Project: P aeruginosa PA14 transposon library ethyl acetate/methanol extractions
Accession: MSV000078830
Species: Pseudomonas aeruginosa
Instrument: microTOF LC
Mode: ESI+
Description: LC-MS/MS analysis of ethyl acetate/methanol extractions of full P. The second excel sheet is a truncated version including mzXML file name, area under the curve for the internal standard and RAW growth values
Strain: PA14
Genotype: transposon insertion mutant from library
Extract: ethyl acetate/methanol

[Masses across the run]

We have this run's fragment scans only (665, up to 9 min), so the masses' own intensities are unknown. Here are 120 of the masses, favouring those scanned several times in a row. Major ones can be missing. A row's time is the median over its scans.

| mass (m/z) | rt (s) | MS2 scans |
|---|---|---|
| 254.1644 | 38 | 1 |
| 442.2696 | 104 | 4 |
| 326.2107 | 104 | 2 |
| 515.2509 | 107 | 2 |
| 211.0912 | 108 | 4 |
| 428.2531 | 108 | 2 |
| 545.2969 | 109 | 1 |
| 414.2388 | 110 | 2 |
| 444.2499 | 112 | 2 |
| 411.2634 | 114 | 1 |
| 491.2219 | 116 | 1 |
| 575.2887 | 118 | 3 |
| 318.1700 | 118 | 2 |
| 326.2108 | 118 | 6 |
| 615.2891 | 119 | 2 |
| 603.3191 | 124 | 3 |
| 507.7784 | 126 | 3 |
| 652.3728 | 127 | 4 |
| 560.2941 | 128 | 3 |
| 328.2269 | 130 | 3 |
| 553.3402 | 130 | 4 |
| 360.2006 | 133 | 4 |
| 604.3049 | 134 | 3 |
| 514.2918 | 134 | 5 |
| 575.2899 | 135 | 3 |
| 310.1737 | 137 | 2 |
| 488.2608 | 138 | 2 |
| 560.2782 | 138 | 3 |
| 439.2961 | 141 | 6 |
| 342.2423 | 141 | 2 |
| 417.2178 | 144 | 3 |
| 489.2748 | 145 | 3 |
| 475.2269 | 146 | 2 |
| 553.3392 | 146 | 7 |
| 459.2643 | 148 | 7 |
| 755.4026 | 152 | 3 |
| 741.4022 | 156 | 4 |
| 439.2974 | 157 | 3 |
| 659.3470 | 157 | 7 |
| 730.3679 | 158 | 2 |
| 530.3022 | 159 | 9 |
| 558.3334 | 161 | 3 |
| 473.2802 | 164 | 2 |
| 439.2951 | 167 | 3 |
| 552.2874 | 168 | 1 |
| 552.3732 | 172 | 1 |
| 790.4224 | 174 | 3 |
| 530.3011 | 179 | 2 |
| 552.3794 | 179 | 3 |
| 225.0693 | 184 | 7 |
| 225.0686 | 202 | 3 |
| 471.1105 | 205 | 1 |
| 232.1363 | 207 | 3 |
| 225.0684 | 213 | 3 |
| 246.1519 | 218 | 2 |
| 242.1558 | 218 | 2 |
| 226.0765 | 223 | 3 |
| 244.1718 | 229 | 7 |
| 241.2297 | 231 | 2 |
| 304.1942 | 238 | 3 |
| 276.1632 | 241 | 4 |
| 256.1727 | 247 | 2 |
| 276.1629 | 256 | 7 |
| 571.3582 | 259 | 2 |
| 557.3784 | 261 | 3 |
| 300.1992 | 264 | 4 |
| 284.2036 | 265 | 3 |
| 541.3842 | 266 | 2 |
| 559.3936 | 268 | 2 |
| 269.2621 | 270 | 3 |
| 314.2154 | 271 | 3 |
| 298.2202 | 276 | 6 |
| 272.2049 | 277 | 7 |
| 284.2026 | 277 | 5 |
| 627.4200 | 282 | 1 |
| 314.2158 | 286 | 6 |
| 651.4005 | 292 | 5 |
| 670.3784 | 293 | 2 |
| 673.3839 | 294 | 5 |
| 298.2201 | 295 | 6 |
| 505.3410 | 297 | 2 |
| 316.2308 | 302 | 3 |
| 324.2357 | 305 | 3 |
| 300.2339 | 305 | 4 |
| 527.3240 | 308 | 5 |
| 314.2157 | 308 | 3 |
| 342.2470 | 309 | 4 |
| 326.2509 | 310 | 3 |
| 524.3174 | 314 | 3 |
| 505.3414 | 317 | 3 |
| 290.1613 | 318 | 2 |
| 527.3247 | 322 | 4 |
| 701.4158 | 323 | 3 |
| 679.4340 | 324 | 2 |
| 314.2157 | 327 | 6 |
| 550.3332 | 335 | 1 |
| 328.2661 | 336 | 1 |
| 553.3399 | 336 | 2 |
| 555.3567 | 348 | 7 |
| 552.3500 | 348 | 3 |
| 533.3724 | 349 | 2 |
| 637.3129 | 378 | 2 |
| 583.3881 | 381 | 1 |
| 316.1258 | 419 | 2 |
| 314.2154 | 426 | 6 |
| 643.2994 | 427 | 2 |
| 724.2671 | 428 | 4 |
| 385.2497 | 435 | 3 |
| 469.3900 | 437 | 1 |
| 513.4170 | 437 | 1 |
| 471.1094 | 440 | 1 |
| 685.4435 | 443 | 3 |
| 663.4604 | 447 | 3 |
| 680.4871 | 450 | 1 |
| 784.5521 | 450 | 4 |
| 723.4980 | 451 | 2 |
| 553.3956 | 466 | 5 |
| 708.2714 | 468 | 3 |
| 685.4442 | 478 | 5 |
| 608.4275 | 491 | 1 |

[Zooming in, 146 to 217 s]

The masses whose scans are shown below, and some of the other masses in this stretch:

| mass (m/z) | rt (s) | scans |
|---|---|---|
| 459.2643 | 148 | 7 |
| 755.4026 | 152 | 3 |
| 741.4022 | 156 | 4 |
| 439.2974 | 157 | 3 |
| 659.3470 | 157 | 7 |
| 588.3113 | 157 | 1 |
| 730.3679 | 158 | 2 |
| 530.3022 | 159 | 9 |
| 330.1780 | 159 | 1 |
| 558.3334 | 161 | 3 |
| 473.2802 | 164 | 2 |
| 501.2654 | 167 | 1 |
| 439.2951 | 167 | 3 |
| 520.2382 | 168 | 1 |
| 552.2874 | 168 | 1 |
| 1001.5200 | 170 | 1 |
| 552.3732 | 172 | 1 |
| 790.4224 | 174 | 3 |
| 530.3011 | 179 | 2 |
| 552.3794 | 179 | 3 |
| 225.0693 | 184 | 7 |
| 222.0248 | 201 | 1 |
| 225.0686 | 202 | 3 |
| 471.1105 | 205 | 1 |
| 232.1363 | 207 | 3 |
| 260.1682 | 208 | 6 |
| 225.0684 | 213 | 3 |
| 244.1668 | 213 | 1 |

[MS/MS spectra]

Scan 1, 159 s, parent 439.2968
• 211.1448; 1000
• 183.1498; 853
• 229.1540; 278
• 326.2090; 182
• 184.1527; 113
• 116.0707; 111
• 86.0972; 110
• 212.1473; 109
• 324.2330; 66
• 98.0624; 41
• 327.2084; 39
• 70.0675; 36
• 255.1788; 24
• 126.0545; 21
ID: Likely formula C22H38N4O5 ([M+H]+, ion C22H39N4O5+). This scan alone may not settle the call. (p = 0.75).
Fragment ions: 86.0972 C5H12N+ | 116.0707 C5H10NO2+ | 183.1498 C10H19N2O+ | 211.1448 C11H19N2O2+ | 229.1540 C11H21N2O3+

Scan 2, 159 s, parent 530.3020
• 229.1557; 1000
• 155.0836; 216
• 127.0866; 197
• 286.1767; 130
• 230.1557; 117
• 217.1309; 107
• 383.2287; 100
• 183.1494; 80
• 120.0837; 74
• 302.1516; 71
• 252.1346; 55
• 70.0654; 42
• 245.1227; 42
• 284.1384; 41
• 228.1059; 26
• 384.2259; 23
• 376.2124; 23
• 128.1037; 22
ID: Tentatively CCC(C)C(NC(=O)C1CCCN1C(=O)CNC(=O)C1CCCN1C(=O)C(N)Cc1ccccc1)C(=O)O or a related isomer (C27H39N5O6, [M+H]+). (p = 0.52). Class: Polypeptides.
Fragment ions: 70.0654 C4H8N+ | 127.0866 C6H11N2O+ | 155.0836 C12H11+ | 183.1494 C10H19N2O+ | 229.1557 C11H21N2O3+ | 230.1557 C15H20NO+ | 245.1227 C9H17N4O4+ | 252.1346 C12H18N3O3+ | 302.1516 C16H20N3O3+
Structure candidates for C27H39N5O6 [M+H]+, most likely first: CCC(C)C(NC(=O)C1CCCN1C(=O)CNC(=O)C1CCCN1C(=O)C(N)Cc1ccccc1)C(=O)O: 0.36 | CC(C)CC(NC(=O)C1CCCN1C(=O)CNC(=O)C1CCCN1C(=O)C(N)Cc1ccccc1)C(=O)O (in silico): 0.08 | CCC(C)C(NC(=O)C1CCCN1C(=O)C(Cc1ccccc1)NC(=O)C1CCCN1C(=O)CN)C(=O)O: 0.04 | other: 0.52

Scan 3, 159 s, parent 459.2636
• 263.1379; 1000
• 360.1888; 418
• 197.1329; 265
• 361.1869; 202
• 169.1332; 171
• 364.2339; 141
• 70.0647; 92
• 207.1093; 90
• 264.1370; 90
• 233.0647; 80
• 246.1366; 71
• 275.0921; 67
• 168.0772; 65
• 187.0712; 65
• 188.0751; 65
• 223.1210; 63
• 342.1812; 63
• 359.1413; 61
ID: Ion formula probably C24H35N4O5+. This scan alone may not settle the call. (p = 0.85).
Fragment ions: 70.0647 C4H8N+ | 168.0772 C7H10N3O2+ | 169.1332 C9H17N2O+ | 187.0712 C7H11N2O4+ | 197.1329 C15H17+ | 207.1093 C6H15N4O4+ | 233.0647 C10H9N4O3+ | 275.0921 C15H15O5+ | 342.1812 C19H24N3O3+ | 360.1888 C19H26N3O4+ (loss of C5H9NO)
Structure candidates for C24H34N4O5 [M+H]+, most likely first: CC(C)C(N)C(=O)N1CCCC1C(=O)N1CCCC1C(=O)NC(Cc1ccccc1)C(=O)O (in silico): 0.09 | CC(C)C(NC(=O)C1CCCN1)C(=O)N1CCCC1C(=O)NC(Cc1ccccc1)C(=O)O (in silico): 0.04 | CC(C)C(N)C(=O)N1CCCC1C(=O)NC(Cc1ccccc1)C(=O)N1CCCC1C(=O)O (in silico): 0.03 | other: 0.84

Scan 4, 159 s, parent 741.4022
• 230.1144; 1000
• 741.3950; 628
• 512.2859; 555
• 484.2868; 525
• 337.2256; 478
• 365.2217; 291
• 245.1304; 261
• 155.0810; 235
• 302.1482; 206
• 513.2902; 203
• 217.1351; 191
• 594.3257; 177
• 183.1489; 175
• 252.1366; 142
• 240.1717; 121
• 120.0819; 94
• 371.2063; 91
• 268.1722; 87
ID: Tentatively CCC(C)C(NC(=O)C1CCCN1C(=O)CNC(=O)C1CCCN1C(=O)C(N)Cc1ccccc1)C(=O)N1CCCC1C(=O)NC(CC(N)=O)C(=O)O or a related isomer (C36H52N8O9, [M+H]+). (p = 0.63).
Fragment ions: 120.0819 C8H10N+ | 155.0810 C7H11N2O2+ | 183.1489 C10H19N2O+ | 217.1351 C13H17N2O+ | 240.1717 C12H22N3O2+ | 741.3950 precursor

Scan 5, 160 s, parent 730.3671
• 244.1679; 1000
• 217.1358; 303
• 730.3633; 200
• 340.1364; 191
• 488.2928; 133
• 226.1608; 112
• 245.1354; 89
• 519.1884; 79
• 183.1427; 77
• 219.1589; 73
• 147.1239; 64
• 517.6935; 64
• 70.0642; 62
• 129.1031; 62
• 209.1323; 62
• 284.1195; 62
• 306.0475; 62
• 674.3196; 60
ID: Likely formula C35H51N7O8S ([M+H]+, ion C35H52N7O8S+). (p = 0.91). Class: Polypeptides. This scan alone may not settle the call.
Fragment ions: 70.0642 C4H8N+ | 129.1031 C6H13N2O+ | 147.1239 C5H15N4O+ | 519.1884 C24H31N4O7S+ | 730.3633 precursor
Structure candidates for C35H51N7O8S [M+H]+, most likely first: CSCCC(NC(=O)C1CCC(=O)N1)C(=O)N1CCCC1C(=O)NC(Cc1ccccc1)C(=O)N1CCCC1C(=O)NC(CCCCN)C(=O)O (in silico): 0.20 | other: 0.80

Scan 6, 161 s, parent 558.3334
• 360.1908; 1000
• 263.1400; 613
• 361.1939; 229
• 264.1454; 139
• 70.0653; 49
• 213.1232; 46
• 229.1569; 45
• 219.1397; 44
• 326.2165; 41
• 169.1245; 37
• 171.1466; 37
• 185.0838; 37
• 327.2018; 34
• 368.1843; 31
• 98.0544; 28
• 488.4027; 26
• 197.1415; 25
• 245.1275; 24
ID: Likely CC(C)C(N)C(=O)NC(C(=O)N1CCCC1C(=O)N1CCCC1C(=O)NC(Cc1ccccc1)C(=O)O)C(C)C or a close isomer (C29H43N5O6, [M+H]+). (p = 0.75). Class: Polypeptides.
Fragment ions: 70.0653 C4H8N+ | 213.1232 C10H17N2O3+ | 219.1397 C14H19O2+ | 326.2165 C15H28N5O3+

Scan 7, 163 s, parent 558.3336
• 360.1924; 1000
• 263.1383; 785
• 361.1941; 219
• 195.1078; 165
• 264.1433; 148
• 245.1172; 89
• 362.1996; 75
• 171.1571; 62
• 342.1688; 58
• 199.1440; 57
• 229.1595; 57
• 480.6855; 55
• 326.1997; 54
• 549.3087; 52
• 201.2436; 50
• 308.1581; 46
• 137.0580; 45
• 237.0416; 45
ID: Tentatively CC(C)C(N)C(=O)NC(C(=O)N1CCCC1C(=O)N1CCCC1C(=O)NC(Cc1ccccc1)C(=O)O)C(C)C or a related isomer (C29H43N5O6, [M+H]+). (p = 0.62). Class: Polypeptides.
Fragment ions: 195.1078 C5H15N4O4+ | 199.1440 C10H19N2O2+ | 229.1595 C16H21O+ | 245.1172 C15H17O3+ | 263.1383 C14H19N2O3+ | 360.1924 C19H26N3O4+

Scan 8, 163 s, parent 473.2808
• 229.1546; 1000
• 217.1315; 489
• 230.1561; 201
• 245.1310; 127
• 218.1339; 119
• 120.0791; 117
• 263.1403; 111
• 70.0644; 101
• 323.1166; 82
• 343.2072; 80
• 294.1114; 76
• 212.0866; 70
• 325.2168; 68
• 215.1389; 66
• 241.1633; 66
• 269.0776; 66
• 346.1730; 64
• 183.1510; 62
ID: Likely formula C25H36N4O5 ([M+H]+, ion C25H37N4O5+). (p = 0.85). Class: Polypeptides. This scan alone may not settle the call.
Fragment ions: 70.0644 C4H8N+ | 120.0791 C8H10N+ | 183.1510 C10H19N2O+ | 215.1389 C10H19N2O3+ | 229.1546 C11H21N2O3+ | 241.1633 C11H21N4O2+ | 269.0776 C16H13O4+ | 294.1114 C13H16N3O5+ | 325.2168 C22H29O2+ | 346.1730 C18H24N3O4+
Structure candidates for C25H36N4O5 [M+H]+, most likely first: CCC(C)C(NC(=O)C1CCCN1C(=O)C(Cc1ccccc1)NC(=O)C1CCCN1)C(=O)O (in silico): 0.15 | CC(C)CC(NC(=O)C1CCCN1C(=O)C(Cc1ccccc1)NC(=O)C1CCCN1)C(=O)O (in silico): 0.03 | other: 0.82

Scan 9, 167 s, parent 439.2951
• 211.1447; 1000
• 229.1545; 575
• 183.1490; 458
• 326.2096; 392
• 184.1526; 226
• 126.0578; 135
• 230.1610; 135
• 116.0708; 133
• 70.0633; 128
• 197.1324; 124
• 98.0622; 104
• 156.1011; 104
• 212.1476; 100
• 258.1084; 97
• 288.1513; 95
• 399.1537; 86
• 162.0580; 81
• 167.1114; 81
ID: Likely formula C22H38N4O5 ([M+H]+, ion C22H39N4O5+). This scan alone may not settle the call. (p = 0.76).
Fragment ions: 70.0633 C4H8N+ | 116.0708 C5H10NO2+ | 156.1011 C8H14NO2+ | 183.1490 C10H19N2O+ | 197.1324 C15H17+ | 211.1447 C11H19N2O2+ | 229.1545 C11H21N2O3+ | 258.1084 C10H16N3O5+

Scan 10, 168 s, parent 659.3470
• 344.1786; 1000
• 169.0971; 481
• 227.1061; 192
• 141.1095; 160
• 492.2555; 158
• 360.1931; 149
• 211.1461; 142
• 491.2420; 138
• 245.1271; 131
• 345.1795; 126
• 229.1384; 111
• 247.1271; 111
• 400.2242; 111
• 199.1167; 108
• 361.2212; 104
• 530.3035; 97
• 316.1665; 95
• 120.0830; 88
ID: Likely formula C32H46N6O9 ([M+H]+, ion C32H47N6O9+). This scan alone may not settle the call. (p = 0.85).
Fragment ions: 169.0971 C8H13N2O2+ | 229.1384 C8H17N6O2+ | 247.1271 C10H19N2O5+
Structure candidates for C32H46N6O9 [M+H]+, most likely first: CC(N)C(=O)N1CCCC1C(=O)NC(Cc1ccccc1)C(=O)N1CCCC1C(=O)NC(CCC(=O)O)C(=O)NC(C(=O)O)C(C)C (in silico): 0.18 | other: 0.82

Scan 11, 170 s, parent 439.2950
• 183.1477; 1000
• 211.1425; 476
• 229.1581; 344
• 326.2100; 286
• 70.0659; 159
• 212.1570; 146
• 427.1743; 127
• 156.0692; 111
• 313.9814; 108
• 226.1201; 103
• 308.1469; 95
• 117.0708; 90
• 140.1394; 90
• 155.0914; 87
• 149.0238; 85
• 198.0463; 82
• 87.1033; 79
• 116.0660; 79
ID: Likely formula C22H38N4O5 ([M+H]+, ion C22H39N4O5+). (p = 0.86). Class: Polypeptides. This scan alone may not settle the call.
Fragment ions: 70.0659 C4H8N+ | 117.0708 C9H9+ | 149.0238 C8H5O3+ | 155.0914 C6H11N4O+ | 183.1477 C10H19N2O+ | 229.1581 C16H21O+ | 308.1469 C16H22NO5+
Structure candidates for C22H38N4O5 [M+H]+, most likely first: CCC(C)C(N)C(=O)N1CCCC1C(=O)NC(CC(C)C)C(=O)N1CCCC1C(=O)O (in silico): 0.06 | CC(C)CC(N)C(=O)N1CCCC1C(=O)NC(CC(C)C)C(=O)N1CCCC1C(=O)O (in silico): 0.05 | CCC(C)C(NC(=O)C1CCCN1C(=O)C(N)CC(C)C)C(=O)N1CCCC1C(=O)O (in silico): 0.03 | other: 0.86

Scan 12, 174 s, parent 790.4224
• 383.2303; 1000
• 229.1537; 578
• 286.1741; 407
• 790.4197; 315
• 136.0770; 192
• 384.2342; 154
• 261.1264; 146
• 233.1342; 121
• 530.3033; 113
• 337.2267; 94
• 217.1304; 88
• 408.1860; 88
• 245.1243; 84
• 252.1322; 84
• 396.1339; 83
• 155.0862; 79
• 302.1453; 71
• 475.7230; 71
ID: Tentatively CCC(C)C(NC(=O)C1CCCN1C(=O)CNC(=O)C1CCCN1C(=O)C(Cc1ccccc1)NC(=O)C1CCCN1C(=O)C(N)Cc1ccc(O)cc1)C(=O)O or a related isomer (C41H55N7O9, [M+H]+). (p = 0.66).
Fragment ions: 136.0770 C8H10NO+ | 155.0862 C12H11+ | 217.1304 C8H17N4O3+ | 229.1537 C11H21N2O3+ | 245.1243 C9H17N4O4+ | 790.4197 precursor

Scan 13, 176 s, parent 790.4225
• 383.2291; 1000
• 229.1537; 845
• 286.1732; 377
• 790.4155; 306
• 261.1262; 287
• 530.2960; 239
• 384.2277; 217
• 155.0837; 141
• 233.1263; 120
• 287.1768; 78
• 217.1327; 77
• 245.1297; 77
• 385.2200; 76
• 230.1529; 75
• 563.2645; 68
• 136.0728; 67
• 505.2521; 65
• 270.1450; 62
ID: Tentatively CCC(C)C(NC(=O)C1CCCN1C(=O)CNC(=O)C1CCCN1C(=O)C(Cc1ccccc1)NC(=O)C1CCCN1C(=O)C(N)Cc1ccc(O)cc1)C(=O)O or a related isomer (C41H55N7O9, [M+H]+). (p = 0.67).
Fragment ions: 155.0837 C12H11+ | 217.1327 C13H17N2O+ | 229.1537 C11H21N2O3+ | 230.1529 C15H20NO+ | 790.4155 precursor

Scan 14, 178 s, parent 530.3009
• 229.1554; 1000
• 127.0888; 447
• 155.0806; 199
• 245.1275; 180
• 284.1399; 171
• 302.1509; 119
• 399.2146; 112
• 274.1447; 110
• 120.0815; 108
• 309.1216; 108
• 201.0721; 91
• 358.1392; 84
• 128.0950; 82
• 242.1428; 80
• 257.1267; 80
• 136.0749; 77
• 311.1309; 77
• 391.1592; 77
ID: Tentatively CCC(C)C(NC(=O)C1CCCN1C(=O)CNC(=O)C1CCCN1C(=O)C(N)Cc1ccccc1)C(=O)O or a related isomer (C27H39N5O6, [M+H]+). (p = 0.52). Class: Polypeptides. This scan alone may not settle the call.
Fragment ions: 120.0815 C8H10N+ | 136.0749 C8H10NO+ | 155.0806 C7H11N2O2+ | 201.0721 C16H9+ | 229.1554 C11H21N2O3+ | 242.1428 C13H16N5+ | 245.1275 C14H17N2O2+ | 274.1447 C16H20NO3+ | 302.1509 C16H20N3O3+ | 311.1309 C19H19O4+ | 358.1392 C18H20N3O5+ | 391.1592 C18H23N4O6+
Structure candidates for C27H39N5O6 [M+H]+, most likely first: CCC(C)C(NC(=O)C1CCCN1C(=O)CNC(=O)C1CCCN1C(=O)C(N)Cc1ccccc1)C(=O)O: 0.29 | CC(C)CC(NC(=O)C1CCCN1C(=O)CNC(=O)C1CCCN1C(=O)C(N)Cc1ccccc1)C(=O)O (in silico): 0.07 | CCC(C)C(NC(=O)C1CCCN1C(=O)C(Cc1ccccc1)NC(=O)C1CCCN1C(=O)CN)C(=O)O: 0.03 | other: 0.61

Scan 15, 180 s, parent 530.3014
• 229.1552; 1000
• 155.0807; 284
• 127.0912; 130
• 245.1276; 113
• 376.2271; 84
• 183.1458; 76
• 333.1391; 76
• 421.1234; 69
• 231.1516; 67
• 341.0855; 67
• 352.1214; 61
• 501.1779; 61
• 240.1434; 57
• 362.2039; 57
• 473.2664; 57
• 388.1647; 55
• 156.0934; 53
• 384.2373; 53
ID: Tentatively CCC(C)C(NC(=O)C1CCCN1C(=O)CNC(=O)C1CCCN1C(=O)C(N)Cc1ccccc1)C(=O)O or a related isomer (C27H39N5O6, [M+H]+). (p = 0.52). Class: Polypeptides. This scan alone may not settle the call.
Fragment ions: 155.0807 C7H11N2O2+ | 229.1552 C11H21N2O3+ | 231.1516 C14H19N2O+ | 245.1276 C14H17N2O2+ | 352.1214 C14H18N5O6+ | 388.1647 C18H22N5O5+ | 473.2664 C26H37N2O6+ (loss of CH3N3)
Structure candidates for C27H39N5O6 [M+H]+, most likely first: CCC(C)C(NC(=O)C1CCCN1C(=O)CNC(=O)C1CCCN1C(=O)C(N)Cc1ccccc1)C(=O)O: 0.33 | CC(C)CC(NC(=O)C1CCCN1C(=O)CNC(=O)C1CCCN1C(=O)C(N)Cc1ccccc1)C(=O)O (in silico): 0.07 | CCC(C)C(NC(=O)C1CCCN1C(=O)C(Cc1ccccc1)NC(=O)C1CCCN1C(=O)CN)C(=O)O: 0.03 | other: 0.57

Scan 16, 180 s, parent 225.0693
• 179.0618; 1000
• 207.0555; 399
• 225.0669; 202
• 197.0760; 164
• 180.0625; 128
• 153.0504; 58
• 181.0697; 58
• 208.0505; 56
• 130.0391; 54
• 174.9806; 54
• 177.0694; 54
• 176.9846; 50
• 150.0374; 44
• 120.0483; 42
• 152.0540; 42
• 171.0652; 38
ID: Reads as calcium adduct ion (CaC9H15NO3+). This scan alone may not settle the call. (p = 0.53)

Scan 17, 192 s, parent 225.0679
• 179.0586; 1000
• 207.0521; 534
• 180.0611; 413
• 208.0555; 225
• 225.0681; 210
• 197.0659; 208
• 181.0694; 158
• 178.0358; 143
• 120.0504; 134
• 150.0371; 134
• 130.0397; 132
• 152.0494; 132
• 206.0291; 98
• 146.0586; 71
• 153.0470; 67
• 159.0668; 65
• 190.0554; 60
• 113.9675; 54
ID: [M+H]+ of C13H8N2O2: phenazine-1-carboxylic acid, O=C(O)c1cccc2nc3ccccc3nc12. Much of the strong signal is not assigned to this ion.

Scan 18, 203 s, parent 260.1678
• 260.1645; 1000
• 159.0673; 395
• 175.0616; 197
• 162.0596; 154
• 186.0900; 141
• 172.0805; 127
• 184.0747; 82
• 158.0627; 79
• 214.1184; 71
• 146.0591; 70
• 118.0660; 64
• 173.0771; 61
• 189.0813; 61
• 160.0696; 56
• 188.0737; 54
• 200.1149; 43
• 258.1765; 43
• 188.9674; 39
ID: Reads as calcium adduct ion (CaC15H26N+). (p = 0.82)

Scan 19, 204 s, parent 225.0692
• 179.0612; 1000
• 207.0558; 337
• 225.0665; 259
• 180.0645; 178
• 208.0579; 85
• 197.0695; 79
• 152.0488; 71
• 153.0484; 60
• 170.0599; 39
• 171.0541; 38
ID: [M+H]+ of C13H8N2O2: phenazine-1-carboxylic acid, O=C(O)c1cccc2nc3ccccc3nc12. (p = 0.96). Class: Diazanaphthalenes.
Fragment ions: 152.0488 C11H6N+ (loss of C2H3NO2) | 179.0612 C12H7N2+ (loss of CH2O2) | 197.0695 C12H9N2O+ (loss of CO) | 207.0558 C13H7N2O+ (loss of H2O) | 225.0665 precursor
Structure candidates for C13H8N2O2 [M+H]+, most likely first: phenazine-1-carboxylic acid, O=C(O)c1cccc2nc3ccccc3nc12: 0.96 | other: 0.04

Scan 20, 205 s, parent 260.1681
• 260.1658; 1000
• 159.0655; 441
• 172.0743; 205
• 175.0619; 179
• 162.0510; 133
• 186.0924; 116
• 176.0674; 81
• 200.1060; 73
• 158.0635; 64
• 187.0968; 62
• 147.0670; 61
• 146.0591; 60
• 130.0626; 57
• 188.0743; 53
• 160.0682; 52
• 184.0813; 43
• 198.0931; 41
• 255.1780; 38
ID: Reads as calcium adduct ion (CaC15H26N+). (p = 0.70)

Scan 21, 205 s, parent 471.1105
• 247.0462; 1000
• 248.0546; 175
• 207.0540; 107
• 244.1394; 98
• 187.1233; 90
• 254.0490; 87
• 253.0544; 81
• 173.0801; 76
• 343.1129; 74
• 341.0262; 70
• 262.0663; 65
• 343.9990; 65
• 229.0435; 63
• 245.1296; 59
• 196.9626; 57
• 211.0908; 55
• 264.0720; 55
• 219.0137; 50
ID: Comes out with scan 19, and the two masses fit one molecule, C13H8N2O2, as [M+H]+ there and [2M+Na]+ here. The ion is then C26H16N4NaO4+.
Fragment ions: 343.1129 C24H16NaO+

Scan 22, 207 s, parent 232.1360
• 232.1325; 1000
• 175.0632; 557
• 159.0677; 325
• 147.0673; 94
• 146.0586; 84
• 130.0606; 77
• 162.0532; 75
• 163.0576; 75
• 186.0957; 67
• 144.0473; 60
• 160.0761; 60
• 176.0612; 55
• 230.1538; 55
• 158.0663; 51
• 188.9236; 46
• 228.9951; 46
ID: Likely formula C14H17NO2 ([M+H]+, ion C14H18NO2+). (p = 0.84). Class: Quinolines and derivatives.
Fragment ions: 146.0586 C9H8NO+ (loss of C5H10O) | 160.0761 C10H10NO+ (loss of C4H8O) | 162.0532 C9H8NO2+ (loss of C5H10) | 232.1325 precursor
Structure candidates for C14H17NO2 [M+H]+, most likely first: 3-hydroxy-2-pentyl-1H-quinolin-4-one, CCCCCc1nc2ccccc2c(O)c1O (in silico): 0.14 | other: 0.86

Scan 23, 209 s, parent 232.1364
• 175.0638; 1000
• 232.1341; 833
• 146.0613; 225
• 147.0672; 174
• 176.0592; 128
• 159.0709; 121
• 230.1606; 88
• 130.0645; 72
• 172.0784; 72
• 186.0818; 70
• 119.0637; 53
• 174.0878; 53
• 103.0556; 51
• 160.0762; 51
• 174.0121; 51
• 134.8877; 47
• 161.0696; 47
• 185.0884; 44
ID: Ion formula probably C14H18NO2+. This scan alone may not settle the call. (p = 0.61).
Fragment ions: 103.0556 C8H7+ | 130.0645 C9H8N+ | 146.0613 C9H8NO+ (loss of C5H10O) | 232.1341 precursor

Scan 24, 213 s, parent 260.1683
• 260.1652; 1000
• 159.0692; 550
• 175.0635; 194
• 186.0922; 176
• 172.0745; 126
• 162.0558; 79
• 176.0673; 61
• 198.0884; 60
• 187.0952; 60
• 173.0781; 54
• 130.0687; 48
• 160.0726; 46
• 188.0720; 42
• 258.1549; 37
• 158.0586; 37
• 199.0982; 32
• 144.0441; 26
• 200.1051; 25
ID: Reads as calcium adduct ion (CaC15H26N+). (p = 0.70)

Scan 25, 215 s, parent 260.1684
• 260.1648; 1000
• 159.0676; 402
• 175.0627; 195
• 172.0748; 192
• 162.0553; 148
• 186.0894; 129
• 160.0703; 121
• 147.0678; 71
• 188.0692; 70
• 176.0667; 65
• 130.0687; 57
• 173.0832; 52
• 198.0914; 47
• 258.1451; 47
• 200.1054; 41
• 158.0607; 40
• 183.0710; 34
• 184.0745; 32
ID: Reads as calcium adduct ion (CaC15H26N+). (p = 0.70)

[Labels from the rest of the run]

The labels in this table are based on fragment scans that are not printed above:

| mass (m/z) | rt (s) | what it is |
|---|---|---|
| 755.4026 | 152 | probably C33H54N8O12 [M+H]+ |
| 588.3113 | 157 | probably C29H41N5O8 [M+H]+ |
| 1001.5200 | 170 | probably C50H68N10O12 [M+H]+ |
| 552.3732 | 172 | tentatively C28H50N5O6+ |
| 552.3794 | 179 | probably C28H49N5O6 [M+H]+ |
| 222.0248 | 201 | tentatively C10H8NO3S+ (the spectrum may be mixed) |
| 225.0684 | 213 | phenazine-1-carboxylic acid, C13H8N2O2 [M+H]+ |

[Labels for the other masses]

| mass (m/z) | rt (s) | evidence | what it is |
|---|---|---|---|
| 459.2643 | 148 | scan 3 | tentatively C24H35N4O5+ |
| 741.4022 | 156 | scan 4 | tentatively CCC(C)C(NC(=O)C1CCCN1C(=O)CNC(=O)C1CCCN1C(=O)C(N)Cc1ccccc1)C(=O)N1CCCC1C(=O)NC(CC(N)=O)C(=O)O or an isomer, C36H52N8O9 [M+H]+ |
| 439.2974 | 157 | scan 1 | probably C22H38N4O5 [M+H]+ |
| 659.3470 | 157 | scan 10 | probably C32H46N6O9 [M+H]+ |
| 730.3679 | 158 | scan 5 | probably C35H51N7O8S [M+H]+ |
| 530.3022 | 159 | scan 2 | tentatively CCC(C)C(NC(=O)C1CCCN1C(=O)CNC(=O)C1CCCN1C(=O)C(N)Cc1ccccc1)C(=O)O or an isomer, C27H39N5O6 [M+H]+ |
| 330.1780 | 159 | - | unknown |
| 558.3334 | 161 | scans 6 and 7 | likely CC(C)C(N)C(=O)NC(C(=O)N1CCCC1C(=O)N1CCCC1C(=O)NC(Cc1ccccc1)C(=O)O)C(C)C or an isomer, C29H43N5O6 [M+H]+ |
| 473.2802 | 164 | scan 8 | probably C25H36N4O5 [M+H]+ |
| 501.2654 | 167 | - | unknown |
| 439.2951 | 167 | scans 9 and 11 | probably C22H38N4O5 [M+H]+ |
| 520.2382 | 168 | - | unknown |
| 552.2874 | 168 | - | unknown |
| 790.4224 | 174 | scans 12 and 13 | tentatively CCC(C)C(NC(=O)C1CCCN1C(=O)CNC(=O)C1CCCN1C(=O)C(Cc1ccccc1)NC(=O)C1CCCN1C(=O)C(N)Cc1ccc(O)cc1)C(=O)O or an isomer, C41H55N7O9 [M+H]+ |
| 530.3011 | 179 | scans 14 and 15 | tentatively CCC(C)C(NC(=O)C1CCCN1C(=O)CNC(=O)C1CCCN1C(=O)C(N)Cc1ccccc1)C(=O)O or an isomer, C27H39N5O6 [M+H]+ |
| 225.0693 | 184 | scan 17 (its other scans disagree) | likely phenazine-1-carboxylic acid, C13H8N2O2 [M+H]+ (the spectrum may be mixed) |
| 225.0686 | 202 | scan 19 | phenazine-1-carboxylic acid, C13H8N2O2 [M+H]+ |
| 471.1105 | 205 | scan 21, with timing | probably [2M+Na]+ of the molecule that gives 225.0686 (phenazine-1-carboxylic acid) |
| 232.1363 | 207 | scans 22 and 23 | probably C14H17NO2 [M+H]+ |
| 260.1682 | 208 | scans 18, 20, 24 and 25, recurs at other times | probably a calcium adduct ion (perhaps background, or a peak's tail) |
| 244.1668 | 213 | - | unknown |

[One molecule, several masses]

- At 202 s, 2 masses probably come from one molecule, phenazine-1-carboxylic acid (C13H8N2O2): 225.0686 [M+H]+ and 471.1105 [2M+Na]+.